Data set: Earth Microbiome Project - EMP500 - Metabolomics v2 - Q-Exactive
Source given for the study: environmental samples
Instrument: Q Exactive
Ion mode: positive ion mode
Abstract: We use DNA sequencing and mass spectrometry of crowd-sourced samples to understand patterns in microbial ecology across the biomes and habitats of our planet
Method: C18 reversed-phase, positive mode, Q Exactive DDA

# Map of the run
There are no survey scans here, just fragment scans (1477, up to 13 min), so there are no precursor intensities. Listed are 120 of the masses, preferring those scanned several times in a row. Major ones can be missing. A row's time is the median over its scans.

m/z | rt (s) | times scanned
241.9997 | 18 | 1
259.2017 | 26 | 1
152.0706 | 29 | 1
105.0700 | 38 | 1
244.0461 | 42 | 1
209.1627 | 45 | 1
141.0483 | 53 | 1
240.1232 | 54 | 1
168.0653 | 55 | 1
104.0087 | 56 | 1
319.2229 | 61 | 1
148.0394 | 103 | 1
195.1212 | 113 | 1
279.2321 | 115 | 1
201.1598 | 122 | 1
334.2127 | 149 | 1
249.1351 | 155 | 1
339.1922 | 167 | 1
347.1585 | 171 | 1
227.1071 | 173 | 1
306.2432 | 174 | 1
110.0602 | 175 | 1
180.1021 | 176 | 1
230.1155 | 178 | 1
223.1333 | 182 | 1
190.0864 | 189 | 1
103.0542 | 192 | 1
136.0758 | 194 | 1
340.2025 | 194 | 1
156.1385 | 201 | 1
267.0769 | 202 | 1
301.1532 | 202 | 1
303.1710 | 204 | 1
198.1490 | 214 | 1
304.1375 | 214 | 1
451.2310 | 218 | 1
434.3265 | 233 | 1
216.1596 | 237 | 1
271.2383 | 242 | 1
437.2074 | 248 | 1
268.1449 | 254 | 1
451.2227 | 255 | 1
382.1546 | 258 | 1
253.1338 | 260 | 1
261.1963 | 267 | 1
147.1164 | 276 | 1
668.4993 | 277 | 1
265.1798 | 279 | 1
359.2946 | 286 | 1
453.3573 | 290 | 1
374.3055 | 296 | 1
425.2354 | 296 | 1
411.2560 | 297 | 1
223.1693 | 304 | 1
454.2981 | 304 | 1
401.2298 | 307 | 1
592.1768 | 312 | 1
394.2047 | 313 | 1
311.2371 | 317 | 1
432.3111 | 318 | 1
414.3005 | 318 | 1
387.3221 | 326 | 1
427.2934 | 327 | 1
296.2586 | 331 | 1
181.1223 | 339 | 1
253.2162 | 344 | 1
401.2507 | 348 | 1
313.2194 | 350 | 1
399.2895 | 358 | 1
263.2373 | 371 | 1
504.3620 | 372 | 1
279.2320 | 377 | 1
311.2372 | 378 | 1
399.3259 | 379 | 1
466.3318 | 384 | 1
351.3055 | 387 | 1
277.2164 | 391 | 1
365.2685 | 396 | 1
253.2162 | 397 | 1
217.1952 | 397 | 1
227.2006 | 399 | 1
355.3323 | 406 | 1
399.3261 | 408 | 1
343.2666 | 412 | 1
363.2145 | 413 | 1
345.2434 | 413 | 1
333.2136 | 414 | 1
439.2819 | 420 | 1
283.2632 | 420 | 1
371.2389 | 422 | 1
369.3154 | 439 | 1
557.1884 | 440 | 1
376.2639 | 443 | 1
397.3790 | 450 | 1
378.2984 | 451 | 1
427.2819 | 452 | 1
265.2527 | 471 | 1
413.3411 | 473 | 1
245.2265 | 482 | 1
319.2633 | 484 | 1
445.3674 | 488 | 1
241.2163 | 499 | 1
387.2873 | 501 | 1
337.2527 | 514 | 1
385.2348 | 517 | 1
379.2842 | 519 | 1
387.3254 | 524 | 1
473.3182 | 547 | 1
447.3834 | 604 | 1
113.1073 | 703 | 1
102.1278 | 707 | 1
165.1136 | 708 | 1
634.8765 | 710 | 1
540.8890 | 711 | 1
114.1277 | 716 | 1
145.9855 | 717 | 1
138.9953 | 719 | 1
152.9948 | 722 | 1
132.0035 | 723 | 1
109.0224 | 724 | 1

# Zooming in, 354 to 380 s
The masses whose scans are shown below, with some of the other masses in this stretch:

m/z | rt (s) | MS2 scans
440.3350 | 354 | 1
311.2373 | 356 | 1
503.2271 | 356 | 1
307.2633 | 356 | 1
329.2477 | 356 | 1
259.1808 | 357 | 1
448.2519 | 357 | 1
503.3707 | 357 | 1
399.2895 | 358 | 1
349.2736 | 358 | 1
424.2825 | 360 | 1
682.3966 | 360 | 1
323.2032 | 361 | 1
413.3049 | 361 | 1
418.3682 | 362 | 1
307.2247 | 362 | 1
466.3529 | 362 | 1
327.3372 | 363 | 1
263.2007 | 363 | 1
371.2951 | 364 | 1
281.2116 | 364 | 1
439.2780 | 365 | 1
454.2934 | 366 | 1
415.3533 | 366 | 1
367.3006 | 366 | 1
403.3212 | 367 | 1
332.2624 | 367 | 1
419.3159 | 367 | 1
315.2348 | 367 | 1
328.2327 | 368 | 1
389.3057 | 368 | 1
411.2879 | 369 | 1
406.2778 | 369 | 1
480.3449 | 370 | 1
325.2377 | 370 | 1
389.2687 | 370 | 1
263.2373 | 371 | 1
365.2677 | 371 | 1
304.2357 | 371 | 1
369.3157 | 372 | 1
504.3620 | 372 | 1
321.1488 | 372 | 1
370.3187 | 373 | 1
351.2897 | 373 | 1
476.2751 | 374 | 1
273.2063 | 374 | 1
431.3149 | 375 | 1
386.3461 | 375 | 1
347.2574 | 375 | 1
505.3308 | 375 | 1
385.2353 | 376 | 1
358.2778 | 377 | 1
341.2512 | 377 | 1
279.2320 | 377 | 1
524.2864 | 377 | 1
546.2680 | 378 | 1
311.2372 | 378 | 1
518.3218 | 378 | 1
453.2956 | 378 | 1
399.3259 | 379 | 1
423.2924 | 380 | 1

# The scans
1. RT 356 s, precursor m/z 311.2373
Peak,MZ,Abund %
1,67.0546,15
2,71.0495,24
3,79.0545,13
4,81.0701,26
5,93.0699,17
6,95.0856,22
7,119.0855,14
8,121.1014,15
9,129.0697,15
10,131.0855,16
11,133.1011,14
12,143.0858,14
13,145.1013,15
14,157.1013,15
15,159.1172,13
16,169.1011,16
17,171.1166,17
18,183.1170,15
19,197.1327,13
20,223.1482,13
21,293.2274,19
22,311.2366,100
Composition C22H31O+; not identified further. Confidence 0.98.

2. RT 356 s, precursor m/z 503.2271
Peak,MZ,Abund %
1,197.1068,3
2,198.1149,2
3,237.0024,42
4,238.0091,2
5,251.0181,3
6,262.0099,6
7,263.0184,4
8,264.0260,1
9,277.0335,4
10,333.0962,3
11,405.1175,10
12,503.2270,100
Tentative composition C27H35O9+. This ion alone may not settle the call. Confidence 0.59.

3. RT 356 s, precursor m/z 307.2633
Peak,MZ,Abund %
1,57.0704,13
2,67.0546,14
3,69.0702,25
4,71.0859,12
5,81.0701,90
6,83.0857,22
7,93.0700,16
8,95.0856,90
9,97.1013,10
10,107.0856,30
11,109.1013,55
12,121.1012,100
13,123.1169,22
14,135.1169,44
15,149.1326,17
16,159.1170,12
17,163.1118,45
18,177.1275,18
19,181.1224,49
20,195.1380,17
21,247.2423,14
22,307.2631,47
Composition C20H35O2+; not identified further. Confidence 1.00.

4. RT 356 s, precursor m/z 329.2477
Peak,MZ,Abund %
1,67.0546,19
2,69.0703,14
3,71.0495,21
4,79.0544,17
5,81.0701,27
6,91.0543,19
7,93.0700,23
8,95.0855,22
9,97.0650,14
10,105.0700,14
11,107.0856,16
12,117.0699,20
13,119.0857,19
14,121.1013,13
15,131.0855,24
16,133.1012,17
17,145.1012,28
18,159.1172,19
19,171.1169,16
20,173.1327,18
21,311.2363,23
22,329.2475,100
Composition C22H33O2+; not identified further. Confidence 1.00.

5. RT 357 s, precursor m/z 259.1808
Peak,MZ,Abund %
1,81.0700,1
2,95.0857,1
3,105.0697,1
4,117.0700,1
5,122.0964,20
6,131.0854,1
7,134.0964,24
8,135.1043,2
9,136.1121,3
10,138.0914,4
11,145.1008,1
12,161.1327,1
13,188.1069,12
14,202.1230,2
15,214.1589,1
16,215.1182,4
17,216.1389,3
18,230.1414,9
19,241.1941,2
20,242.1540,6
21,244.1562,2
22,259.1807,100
Composition C16H23N2O+; not identified further. Confidence 0.95.
Ranked candidates for C16H22N2O [M+H]+:
CCC1=C(C)C(=O)NC1=Cc1[nH]c(C)c(CC)c1C: 0.11
not listed: 0.89

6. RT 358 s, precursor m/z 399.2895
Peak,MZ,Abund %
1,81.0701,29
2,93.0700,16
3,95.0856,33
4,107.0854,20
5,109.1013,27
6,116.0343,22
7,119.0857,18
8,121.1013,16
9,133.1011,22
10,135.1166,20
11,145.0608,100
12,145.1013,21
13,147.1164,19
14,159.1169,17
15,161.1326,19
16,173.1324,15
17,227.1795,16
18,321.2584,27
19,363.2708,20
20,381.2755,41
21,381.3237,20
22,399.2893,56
Tentative composition C26H39O3+. This ion alone may not settle the call. Confidence 0.89.

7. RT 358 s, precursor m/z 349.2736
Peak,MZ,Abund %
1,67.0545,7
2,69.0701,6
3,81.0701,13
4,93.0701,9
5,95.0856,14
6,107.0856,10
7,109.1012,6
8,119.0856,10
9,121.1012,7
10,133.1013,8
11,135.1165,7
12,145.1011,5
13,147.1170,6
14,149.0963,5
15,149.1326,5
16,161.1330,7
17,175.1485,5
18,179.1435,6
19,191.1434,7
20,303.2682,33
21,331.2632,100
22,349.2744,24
Composition C22H37O3+; not identified further. Confidence 1.00.

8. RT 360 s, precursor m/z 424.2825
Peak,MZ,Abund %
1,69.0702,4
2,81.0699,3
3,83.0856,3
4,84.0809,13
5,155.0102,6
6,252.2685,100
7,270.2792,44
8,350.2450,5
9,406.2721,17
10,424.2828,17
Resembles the [M+H]+ spectrum of LPE O-16:1 (m/z 438.2979); the precursor differs by -CH2. (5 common, 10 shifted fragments) Ion C20H43NO6P+, neutral C20H42NO6P. Probably one CH2 fewer (demethylated form or lower homolog); the site is not known.

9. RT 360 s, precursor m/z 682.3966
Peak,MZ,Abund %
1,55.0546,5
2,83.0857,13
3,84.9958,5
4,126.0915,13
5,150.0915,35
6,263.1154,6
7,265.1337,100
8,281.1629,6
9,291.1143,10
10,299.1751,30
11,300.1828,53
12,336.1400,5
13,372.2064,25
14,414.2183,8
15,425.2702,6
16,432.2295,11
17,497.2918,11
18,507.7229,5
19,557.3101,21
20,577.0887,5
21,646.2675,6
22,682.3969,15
Tentative composition C40H52N5O5+. Confidence 0.77.

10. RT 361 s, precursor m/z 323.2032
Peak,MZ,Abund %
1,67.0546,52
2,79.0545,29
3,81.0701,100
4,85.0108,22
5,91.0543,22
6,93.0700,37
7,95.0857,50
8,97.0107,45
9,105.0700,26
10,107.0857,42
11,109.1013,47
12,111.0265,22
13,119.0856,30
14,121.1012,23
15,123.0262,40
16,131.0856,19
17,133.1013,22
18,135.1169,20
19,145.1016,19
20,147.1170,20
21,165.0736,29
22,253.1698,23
Candidate ion formulas, none certain: C19H31O2S+, score 0.38. Small ions: 109.1013 C8H13+, 107.0857 C8H11+, 95.0857 C7H11+, 81.0701 C6H9+, 67.0546 C5H7+.

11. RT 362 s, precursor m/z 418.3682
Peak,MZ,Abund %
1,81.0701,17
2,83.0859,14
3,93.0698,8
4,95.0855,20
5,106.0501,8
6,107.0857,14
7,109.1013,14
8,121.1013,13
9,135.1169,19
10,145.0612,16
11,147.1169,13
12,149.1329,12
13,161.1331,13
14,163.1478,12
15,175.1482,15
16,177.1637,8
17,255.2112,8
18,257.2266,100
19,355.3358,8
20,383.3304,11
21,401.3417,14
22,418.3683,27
Composition C27H48NO2+; not identified further. Confidence 0.98.

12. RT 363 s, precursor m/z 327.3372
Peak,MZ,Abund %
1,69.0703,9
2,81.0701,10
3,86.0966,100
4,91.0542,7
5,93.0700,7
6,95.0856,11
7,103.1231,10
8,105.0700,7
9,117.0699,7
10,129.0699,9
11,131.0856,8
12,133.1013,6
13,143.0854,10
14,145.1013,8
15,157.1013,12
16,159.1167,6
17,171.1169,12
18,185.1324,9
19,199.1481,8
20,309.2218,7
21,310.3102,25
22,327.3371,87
Likely formula C20H42N2O ([M+H]+, ion C20H43N2O+). Confidence 0.92. Likely class: Fatty Acyls.

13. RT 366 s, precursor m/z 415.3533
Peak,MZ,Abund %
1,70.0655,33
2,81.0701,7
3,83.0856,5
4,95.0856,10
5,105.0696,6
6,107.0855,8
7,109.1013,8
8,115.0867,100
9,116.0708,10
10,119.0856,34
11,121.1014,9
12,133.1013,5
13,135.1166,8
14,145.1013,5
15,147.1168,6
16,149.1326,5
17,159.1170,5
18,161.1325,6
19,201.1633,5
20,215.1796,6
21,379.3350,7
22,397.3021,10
Likely formula C23H46N2O4 ([M+H]+, ion C23H47N2O4+). Confidence 0.95. Likely class: Carboxylic acids and derivatives.

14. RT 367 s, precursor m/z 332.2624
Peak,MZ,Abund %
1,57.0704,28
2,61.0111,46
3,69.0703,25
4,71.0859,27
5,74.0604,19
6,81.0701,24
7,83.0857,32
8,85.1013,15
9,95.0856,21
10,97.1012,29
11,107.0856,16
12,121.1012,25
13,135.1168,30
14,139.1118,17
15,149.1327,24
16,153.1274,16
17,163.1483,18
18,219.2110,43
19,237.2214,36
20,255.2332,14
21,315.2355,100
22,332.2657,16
Candidate ion formulas, none certain: C18H38NO2S+, score 0.44. Precursor loses NH3 to 315.2355. Small ions: 97.1012 C7H13+, 83.0857 C6H11+, 71.0859 C5H11+, 69.0703 C5H9+, 57.0704 C4H9+.

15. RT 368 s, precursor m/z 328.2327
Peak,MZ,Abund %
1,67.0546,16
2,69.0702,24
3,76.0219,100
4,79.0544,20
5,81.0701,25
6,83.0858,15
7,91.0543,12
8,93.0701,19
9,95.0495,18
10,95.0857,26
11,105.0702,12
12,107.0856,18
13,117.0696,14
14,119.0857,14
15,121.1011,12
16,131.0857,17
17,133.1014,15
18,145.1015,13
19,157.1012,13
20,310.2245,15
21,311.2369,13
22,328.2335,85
Tentative composition C14H34NO7+. The call may need more than this one scan. Confidence 0.68.
Ranked candidates for C14H30O7 [M+NH4]+:
CCOCCOCCOCCOCCOCCOCCO: 0.38
not listed: 0.62

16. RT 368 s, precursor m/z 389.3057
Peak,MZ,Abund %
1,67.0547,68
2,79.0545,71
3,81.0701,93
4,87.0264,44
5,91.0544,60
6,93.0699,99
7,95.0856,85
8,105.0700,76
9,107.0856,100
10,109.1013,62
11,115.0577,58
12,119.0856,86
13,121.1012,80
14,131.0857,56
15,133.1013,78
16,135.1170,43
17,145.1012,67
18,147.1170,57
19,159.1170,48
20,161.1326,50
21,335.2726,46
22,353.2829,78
Small ions: 119.0856 C9H11+, 107.0856 C8H11+, 95.0856 C7H11+, 93.0699 C7H9+, 81.0701 C6H9+.

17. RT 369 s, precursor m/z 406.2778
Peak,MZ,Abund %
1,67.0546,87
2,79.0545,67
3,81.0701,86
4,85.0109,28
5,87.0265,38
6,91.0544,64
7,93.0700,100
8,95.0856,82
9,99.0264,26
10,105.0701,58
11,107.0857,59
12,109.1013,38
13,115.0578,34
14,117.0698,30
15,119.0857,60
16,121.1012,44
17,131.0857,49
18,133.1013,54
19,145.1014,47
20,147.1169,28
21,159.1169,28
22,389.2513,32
Tentative composition C24H40NO2S+. Confidence 0.55.

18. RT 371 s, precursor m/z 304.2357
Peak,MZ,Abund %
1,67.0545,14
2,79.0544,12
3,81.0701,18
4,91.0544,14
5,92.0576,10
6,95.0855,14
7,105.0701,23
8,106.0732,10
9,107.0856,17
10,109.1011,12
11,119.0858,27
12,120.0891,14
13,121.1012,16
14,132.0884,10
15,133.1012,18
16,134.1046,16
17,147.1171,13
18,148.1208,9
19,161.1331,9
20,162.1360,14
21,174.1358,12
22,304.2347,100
Tentative composition C20H31O2+. The selected precursor is its M+1 isotope peak. Confidence 0.90.

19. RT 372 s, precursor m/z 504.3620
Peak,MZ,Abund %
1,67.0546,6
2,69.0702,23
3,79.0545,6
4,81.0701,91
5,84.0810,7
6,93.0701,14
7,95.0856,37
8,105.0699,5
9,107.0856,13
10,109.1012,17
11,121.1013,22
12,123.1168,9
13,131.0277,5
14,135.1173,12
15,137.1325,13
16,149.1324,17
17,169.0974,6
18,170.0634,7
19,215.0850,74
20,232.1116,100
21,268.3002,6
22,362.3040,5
Candidate ion formulas, none certain: C29H50N3O2S+, score 0.19. Small ions: 149.1324 C11H17+, 109.1012 C8H13+, 95.0856 C7H11+, 81.0701 C6H9+, 69.0702 C5H9+.

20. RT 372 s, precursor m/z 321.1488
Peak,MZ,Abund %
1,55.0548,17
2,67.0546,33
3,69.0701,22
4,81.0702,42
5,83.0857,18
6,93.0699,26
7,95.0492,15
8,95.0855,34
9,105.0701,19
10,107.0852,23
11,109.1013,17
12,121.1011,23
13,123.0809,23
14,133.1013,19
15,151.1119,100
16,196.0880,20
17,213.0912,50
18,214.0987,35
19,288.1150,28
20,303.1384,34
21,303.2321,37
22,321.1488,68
Tentative composition C21H21O3+. Confidence 0.78.

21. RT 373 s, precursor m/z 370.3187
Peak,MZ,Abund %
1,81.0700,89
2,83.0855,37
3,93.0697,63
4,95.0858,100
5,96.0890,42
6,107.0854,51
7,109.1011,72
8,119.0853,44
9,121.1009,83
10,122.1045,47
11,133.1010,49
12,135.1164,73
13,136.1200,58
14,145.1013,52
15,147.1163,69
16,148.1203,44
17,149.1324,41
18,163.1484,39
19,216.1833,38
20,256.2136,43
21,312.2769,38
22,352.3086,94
Tentative composition C26H41O+. The selected precursor is its M+1 isotope peak. Confidence 0.65.

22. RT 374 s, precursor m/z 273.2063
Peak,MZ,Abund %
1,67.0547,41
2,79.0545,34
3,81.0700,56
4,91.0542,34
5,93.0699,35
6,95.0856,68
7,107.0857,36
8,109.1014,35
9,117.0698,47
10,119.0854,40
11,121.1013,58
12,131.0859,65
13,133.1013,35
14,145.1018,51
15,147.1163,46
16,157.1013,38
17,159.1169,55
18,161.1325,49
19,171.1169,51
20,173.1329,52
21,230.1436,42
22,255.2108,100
Tentative composition C15H29O4+. Confidence 0.57.

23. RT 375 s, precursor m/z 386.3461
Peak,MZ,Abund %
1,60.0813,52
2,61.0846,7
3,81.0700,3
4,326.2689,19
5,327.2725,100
Tentative composition C22H45N2O3+. The selected precursor is its M+1 isotope peak.

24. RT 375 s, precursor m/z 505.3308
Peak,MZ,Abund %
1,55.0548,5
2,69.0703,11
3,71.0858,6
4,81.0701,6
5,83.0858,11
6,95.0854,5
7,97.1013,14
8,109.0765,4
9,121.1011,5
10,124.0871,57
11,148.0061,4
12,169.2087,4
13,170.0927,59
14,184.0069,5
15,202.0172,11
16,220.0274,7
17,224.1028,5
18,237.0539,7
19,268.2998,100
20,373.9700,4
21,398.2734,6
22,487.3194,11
Precursor loses H2O to 487.3194. Small ions: 170.0927 C7H12N3O2+, 124.0871 C6H10N3+, 97.1013 C7H13+, 83.0858 C6H11+, 69.0703 C5H9+.

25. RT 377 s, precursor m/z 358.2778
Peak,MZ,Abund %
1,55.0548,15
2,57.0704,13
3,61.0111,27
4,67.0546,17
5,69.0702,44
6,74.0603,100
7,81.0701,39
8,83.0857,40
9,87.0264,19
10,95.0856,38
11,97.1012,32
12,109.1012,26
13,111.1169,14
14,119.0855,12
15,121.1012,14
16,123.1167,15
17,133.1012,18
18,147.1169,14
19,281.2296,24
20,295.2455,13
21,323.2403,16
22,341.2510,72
C20H40NO2S+ fits the precursor's mass; [M+H]+ of C20H39NO2S. Structure not assigned.

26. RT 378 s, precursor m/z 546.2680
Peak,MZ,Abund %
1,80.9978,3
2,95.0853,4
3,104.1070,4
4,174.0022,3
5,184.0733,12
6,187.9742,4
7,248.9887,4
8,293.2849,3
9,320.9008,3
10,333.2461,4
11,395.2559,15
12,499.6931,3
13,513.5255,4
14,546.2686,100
Small ions: 104.1070 C5H14NO+, 95.0853 C7H11+. Commonly read as 104.1070 (choline), though other structures fit.

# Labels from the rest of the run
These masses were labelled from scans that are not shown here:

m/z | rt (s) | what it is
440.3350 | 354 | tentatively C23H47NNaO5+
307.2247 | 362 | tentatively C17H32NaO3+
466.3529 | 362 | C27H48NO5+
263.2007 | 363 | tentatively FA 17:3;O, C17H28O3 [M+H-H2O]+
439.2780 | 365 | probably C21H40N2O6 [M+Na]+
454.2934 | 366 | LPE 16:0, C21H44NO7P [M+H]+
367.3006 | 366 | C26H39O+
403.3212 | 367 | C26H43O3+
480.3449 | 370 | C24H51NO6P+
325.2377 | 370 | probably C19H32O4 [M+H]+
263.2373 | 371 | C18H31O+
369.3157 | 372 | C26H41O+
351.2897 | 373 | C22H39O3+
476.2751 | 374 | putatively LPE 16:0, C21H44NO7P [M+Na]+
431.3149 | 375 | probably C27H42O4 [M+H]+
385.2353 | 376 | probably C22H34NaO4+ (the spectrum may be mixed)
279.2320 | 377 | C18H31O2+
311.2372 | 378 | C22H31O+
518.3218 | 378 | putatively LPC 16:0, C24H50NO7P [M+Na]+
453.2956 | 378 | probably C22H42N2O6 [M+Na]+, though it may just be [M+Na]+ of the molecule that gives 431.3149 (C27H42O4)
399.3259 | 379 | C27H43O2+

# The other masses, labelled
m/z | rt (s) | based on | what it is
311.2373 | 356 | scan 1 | C22H31O+
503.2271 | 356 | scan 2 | tentatively C27H35O9+
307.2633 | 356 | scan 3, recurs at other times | C20H35O2+ (perhaps background, or a peak's tail)
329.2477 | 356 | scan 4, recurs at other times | C22H33O2+ (perhaps background, or a peak's tail)
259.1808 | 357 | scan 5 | C16H23N2O+
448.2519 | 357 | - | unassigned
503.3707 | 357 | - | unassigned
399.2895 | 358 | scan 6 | tentatively C26H39O3+
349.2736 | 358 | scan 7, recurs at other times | C22H37O3+ (perhaps background, or a peak's tail)
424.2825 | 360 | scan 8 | probably C20H42NO6P [M+H]+
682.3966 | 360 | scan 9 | tentatively C40H52N5O5+
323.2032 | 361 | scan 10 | unassigned
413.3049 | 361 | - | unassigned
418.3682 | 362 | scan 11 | C27H48NO2+
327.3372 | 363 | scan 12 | probably C20H42N2O [M+H]+
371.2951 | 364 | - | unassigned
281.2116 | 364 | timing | probably [M+H]+ of the molecule that gives 263.2007 (tentatively FA 17:3;O)
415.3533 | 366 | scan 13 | probably C23H46N2O4 [M+H]+
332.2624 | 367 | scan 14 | unassigned
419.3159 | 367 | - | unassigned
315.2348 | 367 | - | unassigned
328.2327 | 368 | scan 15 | tentatively C14H34NO7+
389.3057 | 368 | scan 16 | unassigned
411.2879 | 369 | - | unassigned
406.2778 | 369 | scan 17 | tentatively C24H40NO2S+
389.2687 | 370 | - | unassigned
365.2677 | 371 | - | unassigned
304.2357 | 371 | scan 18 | perhaps an isotope peak of C20H31O2+
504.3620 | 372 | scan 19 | unassigned
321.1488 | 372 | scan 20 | tentatively C21H21O3+
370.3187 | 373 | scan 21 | perhaps an isotope peak of C26H41O+
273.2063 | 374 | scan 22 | tentatively C15H29O4+
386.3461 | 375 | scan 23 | perhaps an isotope peak of C22H45N2O3+
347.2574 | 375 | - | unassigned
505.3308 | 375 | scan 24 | unassigned
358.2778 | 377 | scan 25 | probably C20H39NO2S [M+H]+
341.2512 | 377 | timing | probably [M+H-NH3]+ of the molecule that gives 358.2778 (C20H39NO2S)
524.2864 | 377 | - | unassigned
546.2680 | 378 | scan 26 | unassigned
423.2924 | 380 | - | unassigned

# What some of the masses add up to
- At 363 s, 2 masses probably come from one molecule, tentatively FA 17:3;O (C17H28O3): 263.2007 [M+H-H2O]+ and 281.2116 [M+H]+.
- At 377 s, 2 masses probably come from one molecule, C20H39NO2S: 358.2778 [M+H]+ and 341.2512 [M+H-NH3]+.